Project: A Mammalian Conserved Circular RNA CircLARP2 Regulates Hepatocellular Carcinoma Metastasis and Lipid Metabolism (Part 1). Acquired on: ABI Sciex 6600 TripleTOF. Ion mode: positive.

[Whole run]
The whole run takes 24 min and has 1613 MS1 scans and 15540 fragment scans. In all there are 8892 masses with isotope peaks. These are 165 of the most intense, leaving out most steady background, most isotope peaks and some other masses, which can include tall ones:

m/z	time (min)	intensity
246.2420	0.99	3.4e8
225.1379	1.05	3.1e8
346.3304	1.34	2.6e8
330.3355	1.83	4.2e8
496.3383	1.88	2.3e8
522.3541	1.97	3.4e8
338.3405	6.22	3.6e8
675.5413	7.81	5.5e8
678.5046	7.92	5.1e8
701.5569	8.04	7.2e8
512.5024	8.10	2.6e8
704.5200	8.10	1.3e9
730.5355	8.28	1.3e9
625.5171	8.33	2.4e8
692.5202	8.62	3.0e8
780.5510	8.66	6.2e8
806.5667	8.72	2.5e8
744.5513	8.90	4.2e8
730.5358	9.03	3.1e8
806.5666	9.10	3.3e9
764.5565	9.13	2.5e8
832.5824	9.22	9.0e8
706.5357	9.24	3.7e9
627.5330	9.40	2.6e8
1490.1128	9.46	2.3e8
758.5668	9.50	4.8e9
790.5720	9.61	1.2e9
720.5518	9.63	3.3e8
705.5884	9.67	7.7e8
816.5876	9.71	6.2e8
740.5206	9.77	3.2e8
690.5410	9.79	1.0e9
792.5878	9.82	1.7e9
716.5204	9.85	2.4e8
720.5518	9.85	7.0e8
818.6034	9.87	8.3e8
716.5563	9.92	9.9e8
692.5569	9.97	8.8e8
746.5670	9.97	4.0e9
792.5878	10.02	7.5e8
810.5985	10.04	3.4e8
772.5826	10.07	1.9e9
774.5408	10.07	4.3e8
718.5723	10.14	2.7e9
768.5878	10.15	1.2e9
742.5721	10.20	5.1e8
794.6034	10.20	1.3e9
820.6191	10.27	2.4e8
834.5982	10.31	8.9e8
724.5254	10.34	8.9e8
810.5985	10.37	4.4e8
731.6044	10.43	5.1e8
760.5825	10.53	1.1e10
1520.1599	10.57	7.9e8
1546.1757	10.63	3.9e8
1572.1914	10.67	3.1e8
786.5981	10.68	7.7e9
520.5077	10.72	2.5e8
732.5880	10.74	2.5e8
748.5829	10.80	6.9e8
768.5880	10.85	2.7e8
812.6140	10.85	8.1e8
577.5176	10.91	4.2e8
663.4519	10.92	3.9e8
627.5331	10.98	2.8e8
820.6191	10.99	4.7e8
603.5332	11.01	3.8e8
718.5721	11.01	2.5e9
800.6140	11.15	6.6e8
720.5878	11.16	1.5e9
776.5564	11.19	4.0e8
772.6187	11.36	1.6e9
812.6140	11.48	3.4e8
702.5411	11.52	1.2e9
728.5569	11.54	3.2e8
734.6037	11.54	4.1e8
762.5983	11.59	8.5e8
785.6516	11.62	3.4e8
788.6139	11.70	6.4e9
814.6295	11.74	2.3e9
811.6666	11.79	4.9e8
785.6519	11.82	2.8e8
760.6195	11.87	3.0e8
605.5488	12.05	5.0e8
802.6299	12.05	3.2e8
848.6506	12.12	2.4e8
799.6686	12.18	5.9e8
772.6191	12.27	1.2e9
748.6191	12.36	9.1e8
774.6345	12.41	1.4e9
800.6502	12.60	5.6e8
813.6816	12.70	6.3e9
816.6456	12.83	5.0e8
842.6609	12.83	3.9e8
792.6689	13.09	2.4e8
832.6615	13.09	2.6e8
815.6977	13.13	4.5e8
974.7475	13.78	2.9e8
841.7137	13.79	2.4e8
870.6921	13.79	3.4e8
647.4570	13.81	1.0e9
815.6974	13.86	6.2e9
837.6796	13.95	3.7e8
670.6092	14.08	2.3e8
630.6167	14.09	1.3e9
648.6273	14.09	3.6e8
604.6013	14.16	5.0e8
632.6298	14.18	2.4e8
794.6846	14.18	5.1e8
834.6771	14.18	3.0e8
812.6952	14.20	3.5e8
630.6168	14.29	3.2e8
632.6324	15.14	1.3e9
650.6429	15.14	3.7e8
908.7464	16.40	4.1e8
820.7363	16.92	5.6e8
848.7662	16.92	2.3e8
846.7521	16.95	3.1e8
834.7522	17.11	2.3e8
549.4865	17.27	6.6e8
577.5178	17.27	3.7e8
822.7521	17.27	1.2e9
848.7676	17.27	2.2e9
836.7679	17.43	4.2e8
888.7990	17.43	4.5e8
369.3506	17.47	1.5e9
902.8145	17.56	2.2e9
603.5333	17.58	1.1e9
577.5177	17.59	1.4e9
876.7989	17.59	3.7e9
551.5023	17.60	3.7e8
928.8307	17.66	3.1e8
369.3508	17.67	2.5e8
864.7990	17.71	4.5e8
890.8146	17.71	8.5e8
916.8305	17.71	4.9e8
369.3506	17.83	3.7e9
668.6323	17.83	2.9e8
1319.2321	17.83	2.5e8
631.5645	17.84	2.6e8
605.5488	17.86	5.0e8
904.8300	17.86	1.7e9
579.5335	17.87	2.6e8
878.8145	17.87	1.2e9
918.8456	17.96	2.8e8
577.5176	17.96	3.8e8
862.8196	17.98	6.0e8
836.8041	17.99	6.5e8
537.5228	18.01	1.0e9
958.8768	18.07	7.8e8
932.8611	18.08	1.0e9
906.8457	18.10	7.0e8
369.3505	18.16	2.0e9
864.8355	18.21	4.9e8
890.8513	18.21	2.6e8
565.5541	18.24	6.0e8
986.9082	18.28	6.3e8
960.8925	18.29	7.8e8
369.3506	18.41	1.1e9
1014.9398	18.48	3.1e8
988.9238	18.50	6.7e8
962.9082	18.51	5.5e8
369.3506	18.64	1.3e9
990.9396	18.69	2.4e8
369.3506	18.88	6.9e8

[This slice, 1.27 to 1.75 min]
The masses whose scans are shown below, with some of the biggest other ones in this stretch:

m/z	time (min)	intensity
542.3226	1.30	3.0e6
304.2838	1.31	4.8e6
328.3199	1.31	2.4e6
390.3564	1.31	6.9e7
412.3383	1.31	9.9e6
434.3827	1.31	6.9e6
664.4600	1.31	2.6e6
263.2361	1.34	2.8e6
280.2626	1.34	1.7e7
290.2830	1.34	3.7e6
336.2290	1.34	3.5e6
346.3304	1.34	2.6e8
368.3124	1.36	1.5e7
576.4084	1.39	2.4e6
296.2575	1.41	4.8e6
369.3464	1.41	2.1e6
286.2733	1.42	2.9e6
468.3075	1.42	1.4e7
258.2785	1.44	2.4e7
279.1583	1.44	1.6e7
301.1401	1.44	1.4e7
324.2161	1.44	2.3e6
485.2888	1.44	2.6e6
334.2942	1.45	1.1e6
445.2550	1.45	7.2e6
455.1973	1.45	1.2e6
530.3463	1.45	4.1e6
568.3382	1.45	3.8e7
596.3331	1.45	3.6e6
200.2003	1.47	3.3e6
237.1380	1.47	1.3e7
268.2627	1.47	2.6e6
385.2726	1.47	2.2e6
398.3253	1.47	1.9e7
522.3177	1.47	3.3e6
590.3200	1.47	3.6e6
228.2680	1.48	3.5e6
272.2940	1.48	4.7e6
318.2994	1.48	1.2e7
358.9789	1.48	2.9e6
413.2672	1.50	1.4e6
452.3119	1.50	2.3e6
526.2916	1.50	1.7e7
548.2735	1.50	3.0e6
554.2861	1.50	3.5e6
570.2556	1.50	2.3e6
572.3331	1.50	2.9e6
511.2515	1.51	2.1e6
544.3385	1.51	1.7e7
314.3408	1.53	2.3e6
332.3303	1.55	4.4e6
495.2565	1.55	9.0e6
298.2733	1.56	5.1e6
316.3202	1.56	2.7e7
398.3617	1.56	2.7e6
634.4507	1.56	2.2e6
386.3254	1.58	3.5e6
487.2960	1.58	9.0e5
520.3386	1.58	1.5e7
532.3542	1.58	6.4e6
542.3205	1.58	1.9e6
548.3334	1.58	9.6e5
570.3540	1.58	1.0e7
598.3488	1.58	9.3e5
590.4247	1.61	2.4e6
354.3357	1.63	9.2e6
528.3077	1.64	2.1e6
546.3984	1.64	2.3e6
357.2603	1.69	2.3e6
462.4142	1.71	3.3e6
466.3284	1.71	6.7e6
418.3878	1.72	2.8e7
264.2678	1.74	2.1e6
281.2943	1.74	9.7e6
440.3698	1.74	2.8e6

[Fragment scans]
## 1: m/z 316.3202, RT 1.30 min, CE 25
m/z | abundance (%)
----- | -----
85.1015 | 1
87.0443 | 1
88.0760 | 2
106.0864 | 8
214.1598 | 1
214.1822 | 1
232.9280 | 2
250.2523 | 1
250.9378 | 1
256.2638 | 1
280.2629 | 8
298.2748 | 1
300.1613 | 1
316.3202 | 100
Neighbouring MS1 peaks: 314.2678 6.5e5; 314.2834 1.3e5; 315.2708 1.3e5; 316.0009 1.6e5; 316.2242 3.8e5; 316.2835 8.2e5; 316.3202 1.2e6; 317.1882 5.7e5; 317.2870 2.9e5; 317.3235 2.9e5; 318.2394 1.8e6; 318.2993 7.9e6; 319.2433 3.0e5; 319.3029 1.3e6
Ion formula probably C19H42NO2+. The spectrum may be mixed.

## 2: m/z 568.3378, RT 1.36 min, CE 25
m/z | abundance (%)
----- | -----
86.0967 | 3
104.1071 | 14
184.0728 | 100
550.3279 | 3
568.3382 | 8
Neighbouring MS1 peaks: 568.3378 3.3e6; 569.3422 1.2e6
Level 3: LPC 22:6 | C30H50NO7P | [M+H]+.
Fragment ions: 568.3382 C30H51NO7P+ (precursor) | 184.0728 C5H15NO4P+ | 104.1071 C5H14NO+

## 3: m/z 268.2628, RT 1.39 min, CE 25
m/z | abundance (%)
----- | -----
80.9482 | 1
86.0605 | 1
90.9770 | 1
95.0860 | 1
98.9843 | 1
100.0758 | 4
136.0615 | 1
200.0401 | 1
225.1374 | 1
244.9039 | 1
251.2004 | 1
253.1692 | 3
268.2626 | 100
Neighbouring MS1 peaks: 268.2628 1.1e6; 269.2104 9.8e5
The ion is C17H34NO+. This scan alone may not settle the call.

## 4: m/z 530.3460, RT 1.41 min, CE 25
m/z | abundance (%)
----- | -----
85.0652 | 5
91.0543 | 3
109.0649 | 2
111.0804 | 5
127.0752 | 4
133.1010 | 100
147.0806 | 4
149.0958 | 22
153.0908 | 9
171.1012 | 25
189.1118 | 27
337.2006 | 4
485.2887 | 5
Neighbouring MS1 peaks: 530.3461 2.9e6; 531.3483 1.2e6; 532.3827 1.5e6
The ion is C31H48NO6+. Confidence 0.97. Likely class: Benzene and substituted derivatives.
Fragment ions: 485.2887 C29H41O6+ (loss of C2H7N) | 189.1118 C9H17O4+ | 171.1012 C9H15O3+ | 153.0908 C9H13O2+ | 149.0958 C10H13O+ | 133.1010 C10H13+ | 111.0804 C7H11O+ | 85.0652 C5H9O+

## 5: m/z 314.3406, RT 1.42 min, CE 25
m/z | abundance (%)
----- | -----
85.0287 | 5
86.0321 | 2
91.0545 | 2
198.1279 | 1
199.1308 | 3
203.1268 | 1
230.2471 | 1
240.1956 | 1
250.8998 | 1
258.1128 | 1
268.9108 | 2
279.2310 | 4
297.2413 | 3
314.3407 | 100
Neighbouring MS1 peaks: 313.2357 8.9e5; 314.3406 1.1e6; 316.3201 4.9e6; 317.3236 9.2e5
Ion formula probably C20H44NO+. This scan alone may not settle the call.

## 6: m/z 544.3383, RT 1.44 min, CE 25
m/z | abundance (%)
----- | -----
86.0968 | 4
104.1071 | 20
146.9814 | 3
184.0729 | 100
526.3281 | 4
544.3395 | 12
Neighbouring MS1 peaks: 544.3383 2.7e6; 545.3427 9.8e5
A weak lead: LPC 20:4, C28H50NO7P, [M+H]+. Confidence 0.60.
Fragment ions: 544.3395 C28H51NO7P+ (precursor) | 526.3281 C28H49NO6P+ (loss of H2O) | 184.0729 C5H15NO4P+ | 104.1071 C5H14NO+

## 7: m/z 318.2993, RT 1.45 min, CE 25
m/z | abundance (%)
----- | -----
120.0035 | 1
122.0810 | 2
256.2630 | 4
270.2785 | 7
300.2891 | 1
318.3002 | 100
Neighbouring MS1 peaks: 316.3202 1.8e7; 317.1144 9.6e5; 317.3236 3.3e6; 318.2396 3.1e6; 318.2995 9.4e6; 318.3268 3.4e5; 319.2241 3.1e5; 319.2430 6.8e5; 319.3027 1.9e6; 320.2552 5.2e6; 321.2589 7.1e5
The ion is C18H40NO3+. Confidence 0.99.
Fragment ions: 318.3002 C18H40NO3+ (precursor) | 300.2891 C18H38NO2+ (loss of H2O) | 270.2785 C17H36NO+ (loss of CH4O2) | 256.2630 C16H34NO+ (loss of C2H6O2) | 122.0810 C4H12NO3+

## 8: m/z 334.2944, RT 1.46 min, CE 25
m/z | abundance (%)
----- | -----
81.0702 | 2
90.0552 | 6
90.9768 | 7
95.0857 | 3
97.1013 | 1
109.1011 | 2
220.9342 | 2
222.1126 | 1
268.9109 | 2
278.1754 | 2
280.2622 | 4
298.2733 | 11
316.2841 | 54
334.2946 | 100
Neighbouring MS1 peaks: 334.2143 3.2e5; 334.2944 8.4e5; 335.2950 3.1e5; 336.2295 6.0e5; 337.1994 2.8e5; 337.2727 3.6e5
C18H40NO4+; most likely C18H39NO4 as [M+H]+. No structure assigned. Confidence 0.76.
Fragment ions: 334.2946 C18H40NO4+ (precursor) | 316.2841 C18H38NO3+ (loss of H2O) | 298.2733 C18H36NO2+ (loss of 2 H2O) | 109.1011 C8H13+ | 95.0857 C7H11+ | 90.0552 C3H8NO2+

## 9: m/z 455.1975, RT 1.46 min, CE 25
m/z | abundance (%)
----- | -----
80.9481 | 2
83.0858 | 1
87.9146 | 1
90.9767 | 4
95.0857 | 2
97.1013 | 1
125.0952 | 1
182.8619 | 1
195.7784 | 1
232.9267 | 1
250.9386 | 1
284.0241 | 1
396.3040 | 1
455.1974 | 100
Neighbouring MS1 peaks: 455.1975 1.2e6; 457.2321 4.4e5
Small ions: 97.1013 C7H13+, 95.0857 C7H11+, 83.0858 C6H11+.

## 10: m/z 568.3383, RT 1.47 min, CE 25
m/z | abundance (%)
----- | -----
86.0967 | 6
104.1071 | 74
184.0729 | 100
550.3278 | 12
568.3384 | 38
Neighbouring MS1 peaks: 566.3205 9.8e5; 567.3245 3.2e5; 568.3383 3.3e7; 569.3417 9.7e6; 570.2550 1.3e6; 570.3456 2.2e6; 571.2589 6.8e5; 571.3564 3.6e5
Lipid: LPC 22:6 (C30H50NO7P, [M+H]+).
Fragment ions: 568.3384 C30H51NO7P+ (precursor) | 550.3278 C30H49NO6P+ (loss of H2O) | 184.0729 C5H15NO4P+ | 104.1071 C5H14NO+ | 86.0967 C5H12N+

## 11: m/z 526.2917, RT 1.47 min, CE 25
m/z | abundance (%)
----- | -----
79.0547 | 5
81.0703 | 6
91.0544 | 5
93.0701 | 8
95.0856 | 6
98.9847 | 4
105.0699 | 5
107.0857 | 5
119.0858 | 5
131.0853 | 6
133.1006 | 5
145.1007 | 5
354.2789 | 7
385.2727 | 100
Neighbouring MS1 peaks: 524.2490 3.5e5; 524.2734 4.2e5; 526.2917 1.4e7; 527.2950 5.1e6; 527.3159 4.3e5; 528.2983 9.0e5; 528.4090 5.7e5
Level 3: LPE 22:6 | C27H44NO7P | [M+H]+.
Fragment ions: 385.2727 C25H37O3+ | 354.2789 C24H36NO+ | 145.1007 C11H13+ | 133.1006 C10H13+ | 131.0853 C10H11+ | 119.0858 C9H11+ | 107.0857 C8H11+ | 105.0699 C8H9+ | 95.0856 C7H11+ | 93.0701 C7H9+ | 91.0544 C7H7+ | 81.0703 C6H9+ | 79.0547 C6H7+

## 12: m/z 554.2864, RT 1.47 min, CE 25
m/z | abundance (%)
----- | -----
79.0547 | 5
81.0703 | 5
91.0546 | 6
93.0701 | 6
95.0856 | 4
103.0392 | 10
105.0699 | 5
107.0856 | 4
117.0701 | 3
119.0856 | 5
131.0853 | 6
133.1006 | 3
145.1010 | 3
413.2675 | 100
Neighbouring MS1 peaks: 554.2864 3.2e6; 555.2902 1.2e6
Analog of LPE 22:6; mass difference +27.9949, +CO. Likely C28H44NO8P, observed as [M+H]+. The link is tentative.
Fragment ions: 145.1010 C11H13+ | 133.1006 C10H13+ | 131.0853 C10H11+ | 119.0856 C9H11+ | 117.0701 C9H9+ | 107.0856 C8H11+ | 105.0699 C8H9+ | 95.0856 C7H11+ | 93.0701 C7H9+ | 91.0546 C7H7+

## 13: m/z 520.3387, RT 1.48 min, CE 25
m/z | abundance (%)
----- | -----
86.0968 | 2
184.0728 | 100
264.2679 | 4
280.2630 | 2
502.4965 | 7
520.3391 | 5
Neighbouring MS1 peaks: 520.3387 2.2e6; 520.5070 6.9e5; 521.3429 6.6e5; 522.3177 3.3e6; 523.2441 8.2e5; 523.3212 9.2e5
C26H51NO7P+; most likely C26H50NO7P as [M+H]+. No structure assigned. Confidence 0.94. Likely class: Glycerophospholipids.
Fragment ions: 520.3391 C26H51NO7P+ (precursor) | 264.2679 C18H34N+ | 184.0728 C5H15NO4P+

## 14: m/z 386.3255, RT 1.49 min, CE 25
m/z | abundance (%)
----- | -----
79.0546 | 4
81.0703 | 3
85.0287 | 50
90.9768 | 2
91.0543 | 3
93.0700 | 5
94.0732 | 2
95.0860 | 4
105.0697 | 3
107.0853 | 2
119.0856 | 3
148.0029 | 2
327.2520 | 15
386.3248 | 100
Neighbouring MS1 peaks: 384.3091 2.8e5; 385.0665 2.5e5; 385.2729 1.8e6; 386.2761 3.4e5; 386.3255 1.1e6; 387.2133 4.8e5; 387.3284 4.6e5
Level 3: CAR 15:0 | C22H43NO4 | [M+H]+. The spectrum gives chain length, not branching or attachment site.
Fragment ions: 386.3248 C22H44NO4+ (precursor) | 327.2520 C19H35O4+ (loss of C3H9N) | 119.0856 C9H11+ | 105.0697 C8H9+ | 95.0860 C7H11+ | 93.0700 C7H9+ | 91.0543 C7H7+ | 85.0287 C4H5O2+ | 81.0703 C6H9+ | 79.0546 C6H7+

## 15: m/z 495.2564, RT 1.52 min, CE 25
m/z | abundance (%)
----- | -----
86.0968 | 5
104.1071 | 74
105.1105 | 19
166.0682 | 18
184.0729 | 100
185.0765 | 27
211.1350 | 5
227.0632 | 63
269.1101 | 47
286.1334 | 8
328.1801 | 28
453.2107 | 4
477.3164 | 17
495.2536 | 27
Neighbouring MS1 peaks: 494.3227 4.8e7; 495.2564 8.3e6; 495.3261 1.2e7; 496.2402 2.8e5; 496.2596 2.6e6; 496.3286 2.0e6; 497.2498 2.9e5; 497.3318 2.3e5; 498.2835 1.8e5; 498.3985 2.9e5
Small ions: 104.1071 C5H14NO+, 86.0968 C5H12N+. The spectrum may be mixed.

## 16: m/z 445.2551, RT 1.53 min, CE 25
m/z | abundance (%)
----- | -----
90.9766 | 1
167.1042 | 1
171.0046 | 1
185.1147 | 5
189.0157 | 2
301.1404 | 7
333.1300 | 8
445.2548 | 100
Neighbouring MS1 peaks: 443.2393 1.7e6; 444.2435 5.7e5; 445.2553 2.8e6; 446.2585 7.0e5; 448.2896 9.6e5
C24H38NaO6+; most likely C24H38O6 as [M+Na]+. No structure assigned. Confidence 0.99.
Fragment ions: 445.2548 C24H38NaO6+ (precursor) | 333.1300 C16H22NaO6+ | 301.1404 C16H22NaO4+ | 189.0157 C8H6NaO4+ | 185.1147 C8H18NaO3+ | 167.1042 C8H16NaO2+

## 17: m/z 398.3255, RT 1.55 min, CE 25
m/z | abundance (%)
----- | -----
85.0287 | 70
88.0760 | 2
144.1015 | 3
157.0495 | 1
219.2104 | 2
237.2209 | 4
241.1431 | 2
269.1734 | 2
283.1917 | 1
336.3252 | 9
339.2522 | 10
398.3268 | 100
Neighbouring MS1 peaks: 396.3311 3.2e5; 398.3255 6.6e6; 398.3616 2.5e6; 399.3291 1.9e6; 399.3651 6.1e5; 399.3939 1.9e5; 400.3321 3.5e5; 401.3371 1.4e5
acylcarnitine; CAR 16:1; C23H43NO4; [M+H]+. Double-bond position and branching are not determined.
Fragment ions: 398.3268 C23H44NO4+ (precursor) | 339.2522 C20H35O4+ (loss of C3H9N) | 336.3252 C22H42NO+ (loss of CH2O3) | 237.2209 C16H29O+ | 85.0287 C4H5O2+

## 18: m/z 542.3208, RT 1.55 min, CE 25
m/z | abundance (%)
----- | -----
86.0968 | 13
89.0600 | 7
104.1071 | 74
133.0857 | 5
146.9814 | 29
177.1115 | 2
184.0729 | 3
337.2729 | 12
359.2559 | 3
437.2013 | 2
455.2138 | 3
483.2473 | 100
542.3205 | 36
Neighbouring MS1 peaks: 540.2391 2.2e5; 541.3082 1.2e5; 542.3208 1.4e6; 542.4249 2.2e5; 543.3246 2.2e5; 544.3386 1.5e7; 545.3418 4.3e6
Appears at about the same time as scan 13, and the two masses fit one molecule, C26H50NO7P, as [M+H]+ there and [M+Na]+ here. The ion is then C26H50NNaO7P+.
Fragment ions: 542.3205 C26H50NNaO7P+ (precursor) | 483.2473 C23H41NaO7P+ (loss of C3H9N) | 337.2729 C21H37O3+ | 146.9814 C2H5NaO4P+ | 104.1071 C5H14NO+ | 86.0968 C5H12N+

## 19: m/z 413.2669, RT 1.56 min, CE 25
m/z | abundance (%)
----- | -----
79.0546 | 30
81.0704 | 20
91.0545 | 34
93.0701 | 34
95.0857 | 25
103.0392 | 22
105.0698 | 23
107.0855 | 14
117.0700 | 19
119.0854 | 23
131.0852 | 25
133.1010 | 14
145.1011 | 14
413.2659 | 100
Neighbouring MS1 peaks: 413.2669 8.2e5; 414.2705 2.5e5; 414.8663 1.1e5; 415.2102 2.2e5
Ranked ion formulas (unconfirmed): C26H37O4+, score 0.64. Under C26H37O4+: fragment formulas: 145.1011 C11H13+, 133.1010 C10H13+, 131.0852 C10H11+, 119.0854 C9H11+, 117.0700 C9H9+, 107.0855 C8H11+, 105.0698 C8H9+, 103.0392 C4H7O3+, 95.0857 C7H11+, 93.0701 C7H9+, 91.0545 C7H7+, 81.0704 C6H9+, 79.0546 C6H7+.

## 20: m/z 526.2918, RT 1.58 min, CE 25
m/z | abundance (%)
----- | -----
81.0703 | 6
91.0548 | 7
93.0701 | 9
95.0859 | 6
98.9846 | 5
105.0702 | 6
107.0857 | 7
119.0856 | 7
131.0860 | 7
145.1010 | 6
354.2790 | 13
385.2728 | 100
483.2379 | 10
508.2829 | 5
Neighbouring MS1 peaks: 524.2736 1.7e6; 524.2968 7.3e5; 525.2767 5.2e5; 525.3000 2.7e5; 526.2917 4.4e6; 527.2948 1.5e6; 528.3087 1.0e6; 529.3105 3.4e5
[M+H]+ of LPE 22:6, C27H44NO7P (rule-based lipid annotation).
Fragment ions: 508.2829 C27H43NO6P+ (loss of H2O) | 385.2728 C25H37O3+ | 354.2790 C24H36NO+ | 145.1010 C11H13+ | 131.0860 C10H11+ | 119.0856 C9H11+ | 107.0857 C8H11+ | 105.0702 C8H9+ | 98.9846 H4O4P+ | 95.0859 C7H11+ | 93.0701 C7H9+ | 91.0548 C7H7+ | 81.0703 C6H9+

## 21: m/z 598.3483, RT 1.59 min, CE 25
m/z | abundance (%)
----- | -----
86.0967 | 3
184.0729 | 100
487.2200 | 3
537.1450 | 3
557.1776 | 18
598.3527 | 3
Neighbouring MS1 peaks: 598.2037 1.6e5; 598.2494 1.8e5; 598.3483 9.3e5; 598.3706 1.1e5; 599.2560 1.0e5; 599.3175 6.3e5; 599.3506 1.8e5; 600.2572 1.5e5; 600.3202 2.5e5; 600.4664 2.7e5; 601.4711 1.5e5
Ion formula probably C31H53NO8P+.
Fragment ions: 598.3527 C31H53NO8P+ (precursor) | 184.0729 C5H15NO4P+

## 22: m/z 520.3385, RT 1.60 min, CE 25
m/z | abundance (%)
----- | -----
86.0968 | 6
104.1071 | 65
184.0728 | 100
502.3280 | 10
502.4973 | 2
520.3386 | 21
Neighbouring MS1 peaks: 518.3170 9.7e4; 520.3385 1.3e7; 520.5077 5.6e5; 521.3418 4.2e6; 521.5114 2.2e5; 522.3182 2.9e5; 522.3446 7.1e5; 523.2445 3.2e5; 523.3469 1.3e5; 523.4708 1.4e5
[M+H]+ of LPC 18:2, C26H50NO7P (rule-based lipid annotation). The chain is known only by its carbons and double bonds.
Fragment ions: 520.3386 C26H51NO7P+ (precursor) | 502.3280 C26H49NO6P+ (loss of H2O) | 184.0728 C5H15NO4P+ | 104.1071 C5H14NO+ | 86.0968 C5H12N+

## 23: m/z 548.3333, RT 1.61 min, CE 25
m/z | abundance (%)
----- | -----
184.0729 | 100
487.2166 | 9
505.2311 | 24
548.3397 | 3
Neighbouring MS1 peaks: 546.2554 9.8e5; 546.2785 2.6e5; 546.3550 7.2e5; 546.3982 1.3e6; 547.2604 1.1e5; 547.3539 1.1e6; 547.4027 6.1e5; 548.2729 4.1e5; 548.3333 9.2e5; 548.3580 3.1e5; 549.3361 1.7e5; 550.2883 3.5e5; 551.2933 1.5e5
Ion formula probably C27H51NO8P+. Confidence 0.82.
Fragment ions: 548.3397 C27H51NO8P+ (precursor) | 184.0729 C5H15NO4P+

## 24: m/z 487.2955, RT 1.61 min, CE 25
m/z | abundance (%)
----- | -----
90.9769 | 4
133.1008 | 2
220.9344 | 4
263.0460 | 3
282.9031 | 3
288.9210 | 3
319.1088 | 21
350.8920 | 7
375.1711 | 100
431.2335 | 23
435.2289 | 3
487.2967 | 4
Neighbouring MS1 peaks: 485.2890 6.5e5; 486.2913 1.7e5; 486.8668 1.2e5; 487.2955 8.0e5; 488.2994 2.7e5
[M+H]+ of C29H43O4P; best candidate, uncertain: CC(C)(C)c1cc2c(c(C(C)(C)C)c1)OP(=O)(O)Oc1c(cc(C(C)(C)C)cc1C(C)(C)C)C2. Confidence 0.52.
Fragment ions: 487.2967 C29H44O4P+ (precursor) | 431.2335 C25H36O4P+ (loss of C4H8) | 375.1711 C21H28O4P+ | 319.1088 C17H20O4P+
Structure candidates for C29H43O4P [M+H]+, most likely first: CC(C)(C)c1cc2c(c(C(C)(C)C)c1)OP(=O)(O)Oc1c(cc(C(C)(C)C)cc1C(C)(C)C)C2, p=52% | CC(C)(C)c1ccc2c(C(C)(C)C)c1Cc1c(C(C)(C)C)ccc(c1C(C)(C)C)OP(=O)(O)O2, p=4% | COP1(=O)Oc2c(cc(C(C)(C)C)cc2C(C)(C)C)-c2cc(C(C)(C)C)cc(C(C)(C)C)c2O1, p=4% | CC(C)(C)c1cc2c(c(C(C)(C)C)c1)Cc1c(cc(C(C)(C)C)cc1C(C)(C)C)OP(=O)(O)O2, p=4% | other, p=36%

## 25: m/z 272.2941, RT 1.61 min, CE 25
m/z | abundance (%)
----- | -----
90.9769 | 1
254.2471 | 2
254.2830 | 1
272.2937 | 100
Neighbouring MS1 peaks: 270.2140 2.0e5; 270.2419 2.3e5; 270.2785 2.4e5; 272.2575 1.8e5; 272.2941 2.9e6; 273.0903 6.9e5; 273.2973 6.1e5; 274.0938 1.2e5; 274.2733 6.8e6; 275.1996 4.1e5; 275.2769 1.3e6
The ion is C17H38NO+. This scan alone may not settle the call.

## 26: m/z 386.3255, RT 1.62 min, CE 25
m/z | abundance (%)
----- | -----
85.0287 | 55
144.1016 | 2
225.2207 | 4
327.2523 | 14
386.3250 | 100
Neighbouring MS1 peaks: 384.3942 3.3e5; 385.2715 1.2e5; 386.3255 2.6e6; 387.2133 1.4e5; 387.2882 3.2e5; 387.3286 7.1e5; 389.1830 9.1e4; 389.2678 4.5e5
Fragments are those of a acylcarnitine. Mass fits CAR 15:0, C22H43NO4, as [M+H]+.
Fragment ions: 386.3250 C22H44NO4+ (precursor) | 327.2523 C19H35O4+ (loss of C3H9N) | 225.2207 C15H29O+ | 85.0287 C4H5O2+

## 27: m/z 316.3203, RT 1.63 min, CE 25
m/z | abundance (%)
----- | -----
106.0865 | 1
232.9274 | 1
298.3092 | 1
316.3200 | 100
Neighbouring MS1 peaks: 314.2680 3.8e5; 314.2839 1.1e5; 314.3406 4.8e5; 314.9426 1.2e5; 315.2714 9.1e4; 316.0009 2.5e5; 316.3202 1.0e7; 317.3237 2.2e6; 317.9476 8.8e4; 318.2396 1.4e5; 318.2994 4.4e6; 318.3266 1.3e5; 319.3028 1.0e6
The ion is C19H42NO2+. This scan alone may not settle the call.

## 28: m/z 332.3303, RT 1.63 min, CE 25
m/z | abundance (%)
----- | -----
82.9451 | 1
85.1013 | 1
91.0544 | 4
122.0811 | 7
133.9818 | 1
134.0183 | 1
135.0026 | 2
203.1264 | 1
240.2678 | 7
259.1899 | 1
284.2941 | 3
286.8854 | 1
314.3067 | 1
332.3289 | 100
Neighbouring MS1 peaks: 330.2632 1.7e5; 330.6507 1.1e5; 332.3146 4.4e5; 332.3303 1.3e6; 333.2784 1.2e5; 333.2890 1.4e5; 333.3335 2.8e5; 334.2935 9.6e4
Small ions: 122.0811 C4H12NO3+, 91.0544 C7H7+, 85.1013 C6H13+.

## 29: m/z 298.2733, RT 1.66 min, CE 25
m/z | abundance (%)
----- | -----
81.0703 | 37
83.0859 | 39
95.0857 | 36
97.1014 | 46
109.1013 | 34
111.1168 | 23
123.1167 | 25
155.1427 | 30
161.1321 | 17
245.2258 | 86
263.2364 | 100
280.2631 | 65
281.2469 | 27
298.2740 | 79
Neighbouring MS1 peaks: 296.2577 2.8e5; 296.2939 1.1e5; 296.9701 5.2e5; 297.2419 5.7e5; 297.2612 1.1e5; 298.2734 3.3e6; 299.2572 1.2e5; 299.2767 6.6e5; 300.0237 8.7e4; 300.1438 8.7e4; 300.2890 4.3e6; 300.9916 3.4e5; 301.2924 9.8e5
The ion is C18H36NO2+. Confidence 1.00. Likely class: Fatty Acyls.
Fragment ions: 298.2740 C18H36NO2+ (precursor) | 281.2469 C18H33O2+ (loss of NH3) | 280.2631 C18H34NO+ (loss of H2O) | 263.2364 C18H31O+ (loss of H2O + NH3) | 245.2258 C18H29+ (loss of 2 H2O + NH3) | 161.1321 C12H17+ | 155.1427 C10H19O+ | 123.1167 C9H15+ | 111.1168 C8H15+ | 109.1013 C8H13+ | 97.1014 C7H13+ | 95.0857 C7H11+ | 83.0859 C6H11+ | 81.0703 C6H9+

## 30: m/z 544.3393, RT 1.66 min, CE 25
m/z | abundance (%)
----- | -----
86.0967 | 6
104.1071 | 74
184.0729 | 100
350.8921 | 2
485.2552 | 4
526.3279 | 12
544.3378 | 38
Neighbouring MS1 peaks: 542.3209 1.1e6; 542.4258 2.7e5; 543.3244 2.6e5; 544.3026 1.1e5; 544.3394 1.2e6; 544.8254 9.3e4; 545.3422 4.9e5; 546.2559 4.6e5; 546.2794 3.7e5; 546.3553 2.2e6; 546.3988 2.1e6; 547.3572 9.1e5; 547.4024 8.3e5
Fragments are those of a lysophosphatidylcholine. Mass fits LPC 20:4, C28H50NO7P, as [M+H]+.
Fragment ions: 544.3378 C28H51NO7P+ (precursor) | 526.3279 C28H49NO6P+ (loss of H2O) | 184.0729 C5H15NO4P+ | 104.1071 C5H14NO+ | 86.0967 C5H12N+

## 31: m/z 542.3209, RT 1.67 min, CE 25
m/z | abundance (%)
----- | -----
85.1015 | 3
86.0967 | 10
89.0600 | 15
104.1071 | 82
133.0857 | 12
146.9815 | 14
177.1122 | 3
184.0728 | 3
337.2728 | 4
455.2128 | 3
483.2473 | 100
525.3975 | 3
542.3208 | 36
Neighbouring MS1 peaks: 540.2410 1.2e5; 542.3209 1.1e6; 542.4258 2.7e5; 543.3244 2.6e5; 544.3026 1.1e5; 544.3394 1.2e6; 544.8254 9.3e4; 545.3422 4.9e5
Comes out with scan 22, and together they fit one molecule, C26H50NO7P, as [M+H]+ there and [M+Na]+ here. The ion is then C26H50NNaO7P+.
Fragment ions: 542.3208 C26H50NNaO7P+ (precursor) | 483.2473 C23H41NaO7P+ (loss of C3H9N) | 337.2728 C21H37O3+ | 146.9815 C2H5NaO4P+ | 104.1071 C5H14NO+ | 86.0967 C5H12N+

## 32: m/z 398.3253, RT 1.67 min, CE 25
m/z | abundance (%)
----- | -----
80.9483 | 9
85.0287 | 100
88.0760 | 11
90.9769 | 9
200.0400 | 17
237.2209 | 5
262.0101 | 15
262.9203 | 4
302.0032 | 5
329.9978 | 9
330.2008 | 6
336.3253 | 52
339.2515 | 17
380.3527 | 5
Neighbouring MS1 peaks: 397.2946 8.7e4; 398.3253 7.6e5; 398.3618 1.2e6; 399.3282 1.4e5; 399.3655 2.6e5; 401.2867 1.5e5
The ion is C23H44NO4+. Confidence 1.00. Likely class: Fatty Acyls.
Fragment ions: 336.3253 C22H42NO+ (loss of CH2O3) | 237.2209 C16H29O+ | 88.0760 C4H10NO+ | 85.0287 C4H5O2+

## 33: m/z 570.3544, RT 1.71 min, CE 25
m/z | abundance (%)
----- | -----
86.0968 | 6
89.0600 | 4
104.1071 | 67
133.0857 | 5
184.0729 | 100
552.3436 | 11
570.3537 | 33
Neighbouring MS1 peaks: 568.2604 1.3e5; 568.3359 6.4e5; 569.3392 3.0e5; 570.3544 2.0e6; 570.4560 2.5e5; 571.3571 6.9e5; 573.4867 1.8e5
LPC 22:5, C30H52NO7P, [M+H]+; lysophosphatidylcholine by its class-specific fragments.
Fragment ions: 570.3537 C30H53NO7P+ (precursor) | 552.3436 C30H51NO6P+ (loss of H2O) | 184.0729 C5H15NO4P+ | 104.1071 C5H14NO+ | 86.0968 C5H12N+

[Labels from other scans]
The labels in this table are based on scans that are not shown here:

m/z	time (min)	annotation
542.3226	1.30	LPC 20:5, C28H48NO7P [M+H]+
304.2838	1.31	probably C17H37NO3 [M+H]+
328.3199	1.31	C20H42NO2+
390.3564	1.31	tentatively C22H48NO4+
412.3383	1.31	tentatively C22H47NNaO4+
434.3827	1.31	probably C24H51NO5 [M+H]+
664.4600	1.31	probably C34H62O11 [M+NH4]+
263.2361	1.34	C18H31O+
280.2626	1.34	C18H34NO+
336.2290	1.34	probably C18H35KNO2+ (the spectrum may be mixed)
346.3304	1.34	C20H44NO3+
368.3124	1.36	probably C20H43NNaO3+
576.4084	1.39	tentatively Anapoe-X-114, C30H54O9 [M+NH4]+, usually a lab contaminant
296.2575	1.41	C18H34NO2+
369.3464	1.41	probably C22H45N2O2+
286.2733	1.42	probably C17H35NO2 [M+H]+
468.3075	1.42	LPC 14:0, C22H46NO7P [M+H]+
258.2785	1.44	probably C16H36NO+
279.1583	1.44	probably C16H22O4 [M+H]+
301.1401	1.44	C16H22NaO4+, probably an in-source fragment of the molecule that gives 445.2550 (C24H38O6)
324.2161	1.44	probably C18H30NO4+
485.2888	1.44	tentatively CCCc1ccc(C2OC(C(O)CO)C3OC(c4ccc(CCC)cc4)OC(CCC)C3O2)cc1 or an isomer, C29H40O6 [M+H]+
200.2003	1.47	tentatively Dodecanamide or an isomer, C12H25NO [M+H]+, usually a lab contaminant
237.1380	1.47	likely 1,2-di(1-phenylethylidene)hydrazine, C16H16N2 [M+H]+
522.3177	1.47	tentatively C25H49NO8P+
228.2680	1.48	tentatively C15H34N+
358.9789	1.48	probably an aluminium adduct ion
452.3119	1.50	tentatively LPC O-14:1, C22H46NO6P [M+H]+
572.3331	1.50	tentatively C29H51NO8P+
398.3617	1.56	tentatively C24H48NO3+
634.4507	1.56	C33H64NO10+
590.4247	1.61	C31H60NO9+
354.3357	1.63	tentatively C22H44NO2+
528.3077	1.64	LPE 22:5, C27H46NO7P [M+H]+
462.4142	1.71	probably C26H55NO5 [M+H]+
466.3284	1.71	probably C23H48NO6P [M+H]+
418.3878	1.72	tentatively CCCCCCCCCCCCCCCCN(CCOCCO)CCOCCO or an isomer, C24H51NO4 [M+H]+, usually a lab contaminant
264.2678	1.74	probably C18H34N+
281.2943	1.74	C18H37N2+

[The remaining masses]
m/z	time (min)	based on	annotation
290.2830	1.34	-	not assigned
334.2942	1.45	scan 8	probably C18H39NO4 [M+H]+
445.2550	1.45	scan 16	probably C24H38O6 [M+Na]+
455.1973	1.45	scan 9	not assigned
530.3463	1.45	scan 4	C31H48NO6+
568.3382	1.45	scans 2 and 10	LPC 22:6, C30H50NO7P [M+H]+
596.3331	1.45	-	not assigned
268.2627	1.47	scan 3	probably C17H34NO+
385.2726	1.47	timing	probably an in-source fragment of the molecule that gives 526.2916 (LPE 22:6)
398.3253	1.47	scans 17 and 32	CAR 16:1, C23H43NO4 [M+H]+
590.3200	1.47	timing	probably [M+Na]+ of the molecule that gives 568.3382 (LPC 22:6)
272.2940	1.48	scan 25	probably C17H38NO+
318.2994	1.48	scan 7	C18H40NO3+
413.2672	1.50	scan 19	not assigned
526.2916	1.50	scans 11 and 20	LPE 22:6, C27H44NO7P [M+H]+
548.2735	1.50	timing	probably [M+Na]+ of the molecule that gives 526.2916 (LPE 22:6)
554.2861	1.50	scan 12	probably C28H44NO8P [M+H]+
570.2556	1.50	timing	probably [M+2Na-H]+ of the molecule that gives 526.2916 (LPE 22:6)
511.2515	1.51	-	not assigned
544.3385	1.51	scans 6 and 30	LPC 20:4, C28H50NO7P [M+H]+
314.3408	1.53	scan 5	tentatively C20H44NO+
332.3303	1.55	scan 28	not assigned
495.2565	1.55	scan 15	not assigned
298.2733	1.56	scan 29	C18H36NO2+
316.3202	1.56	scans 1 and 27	tentatively C19H42NO2+ (the spectrum may be mixed)
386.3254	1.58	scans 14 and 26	CAR 15:0, C22H43NO4 [M+H]+
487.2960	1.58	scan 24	tentatively CC(C)(C)c1cc2c(c(C(C)(C)C)c1)OP(=O)(O)Oc1c(cc(C(C)(C)C)cc1C(C)(C)C)C2, C29H43O4P [M+H]+, usually a lab contaminant
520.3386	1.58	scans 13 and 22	LPC 18:2, C26H50NO7P [M+H]+
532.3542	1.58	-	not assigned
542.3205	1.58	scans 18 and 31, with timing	probably [M+Na]+ of the molecule that gives 520.3386 (LPC 18:2)
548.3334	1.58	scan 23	tentatively C27H51NO8P+
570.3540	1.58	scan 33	LPC 22:5, C30H52NO7P [M+H]+
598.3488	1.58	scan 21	tentatively C31H53NO8P+
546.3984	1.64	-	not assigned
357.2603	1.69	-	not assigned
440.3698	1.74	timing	probably [M+Na]+ of the molecule that gives 418.3878 (tentatively CCCCCCCCCCCCCCCCN(CCOCCO)CCOCCO or an isomer), usually a lab contaminant

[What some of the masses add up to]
- At 1.45 min, 2 masses probably come from one molecule, LPC 22:6 (C30H50NO7P): 568.3382 [M+H]+ and 590.3200 [M+Na]+.
- At 1.45 min, 2 masses probably come from one molecule, C24H38O6: 445.2550 [M+Na]+ and 301.1401 fragment.
- At 1.50 min, 4 masses probably come from one molecule, LPE 22:6 (C27H44NO7P): 526.2916 [M+H]+, 548.2735 [M+Na]+, 570.2556 [M+2Na-H]+ and 385.2726 fragment.
- At 1.58 min, 2 masses probably come from one molecule, LPC 18:2 (C26H50NO7P): 520.3386 [M+H]+ and 542.3205 [M+Na]+.
- At 1.72 min, 2 masses probably come from one molecule, tentatively CCCCCCCCCCCCCCCCN(CCOCCO)CCOCCO or an isomer (C24H51NO4), usually a lab contaminant: 418.3878 [M+H]+ and 440.3698 [M+Na]+.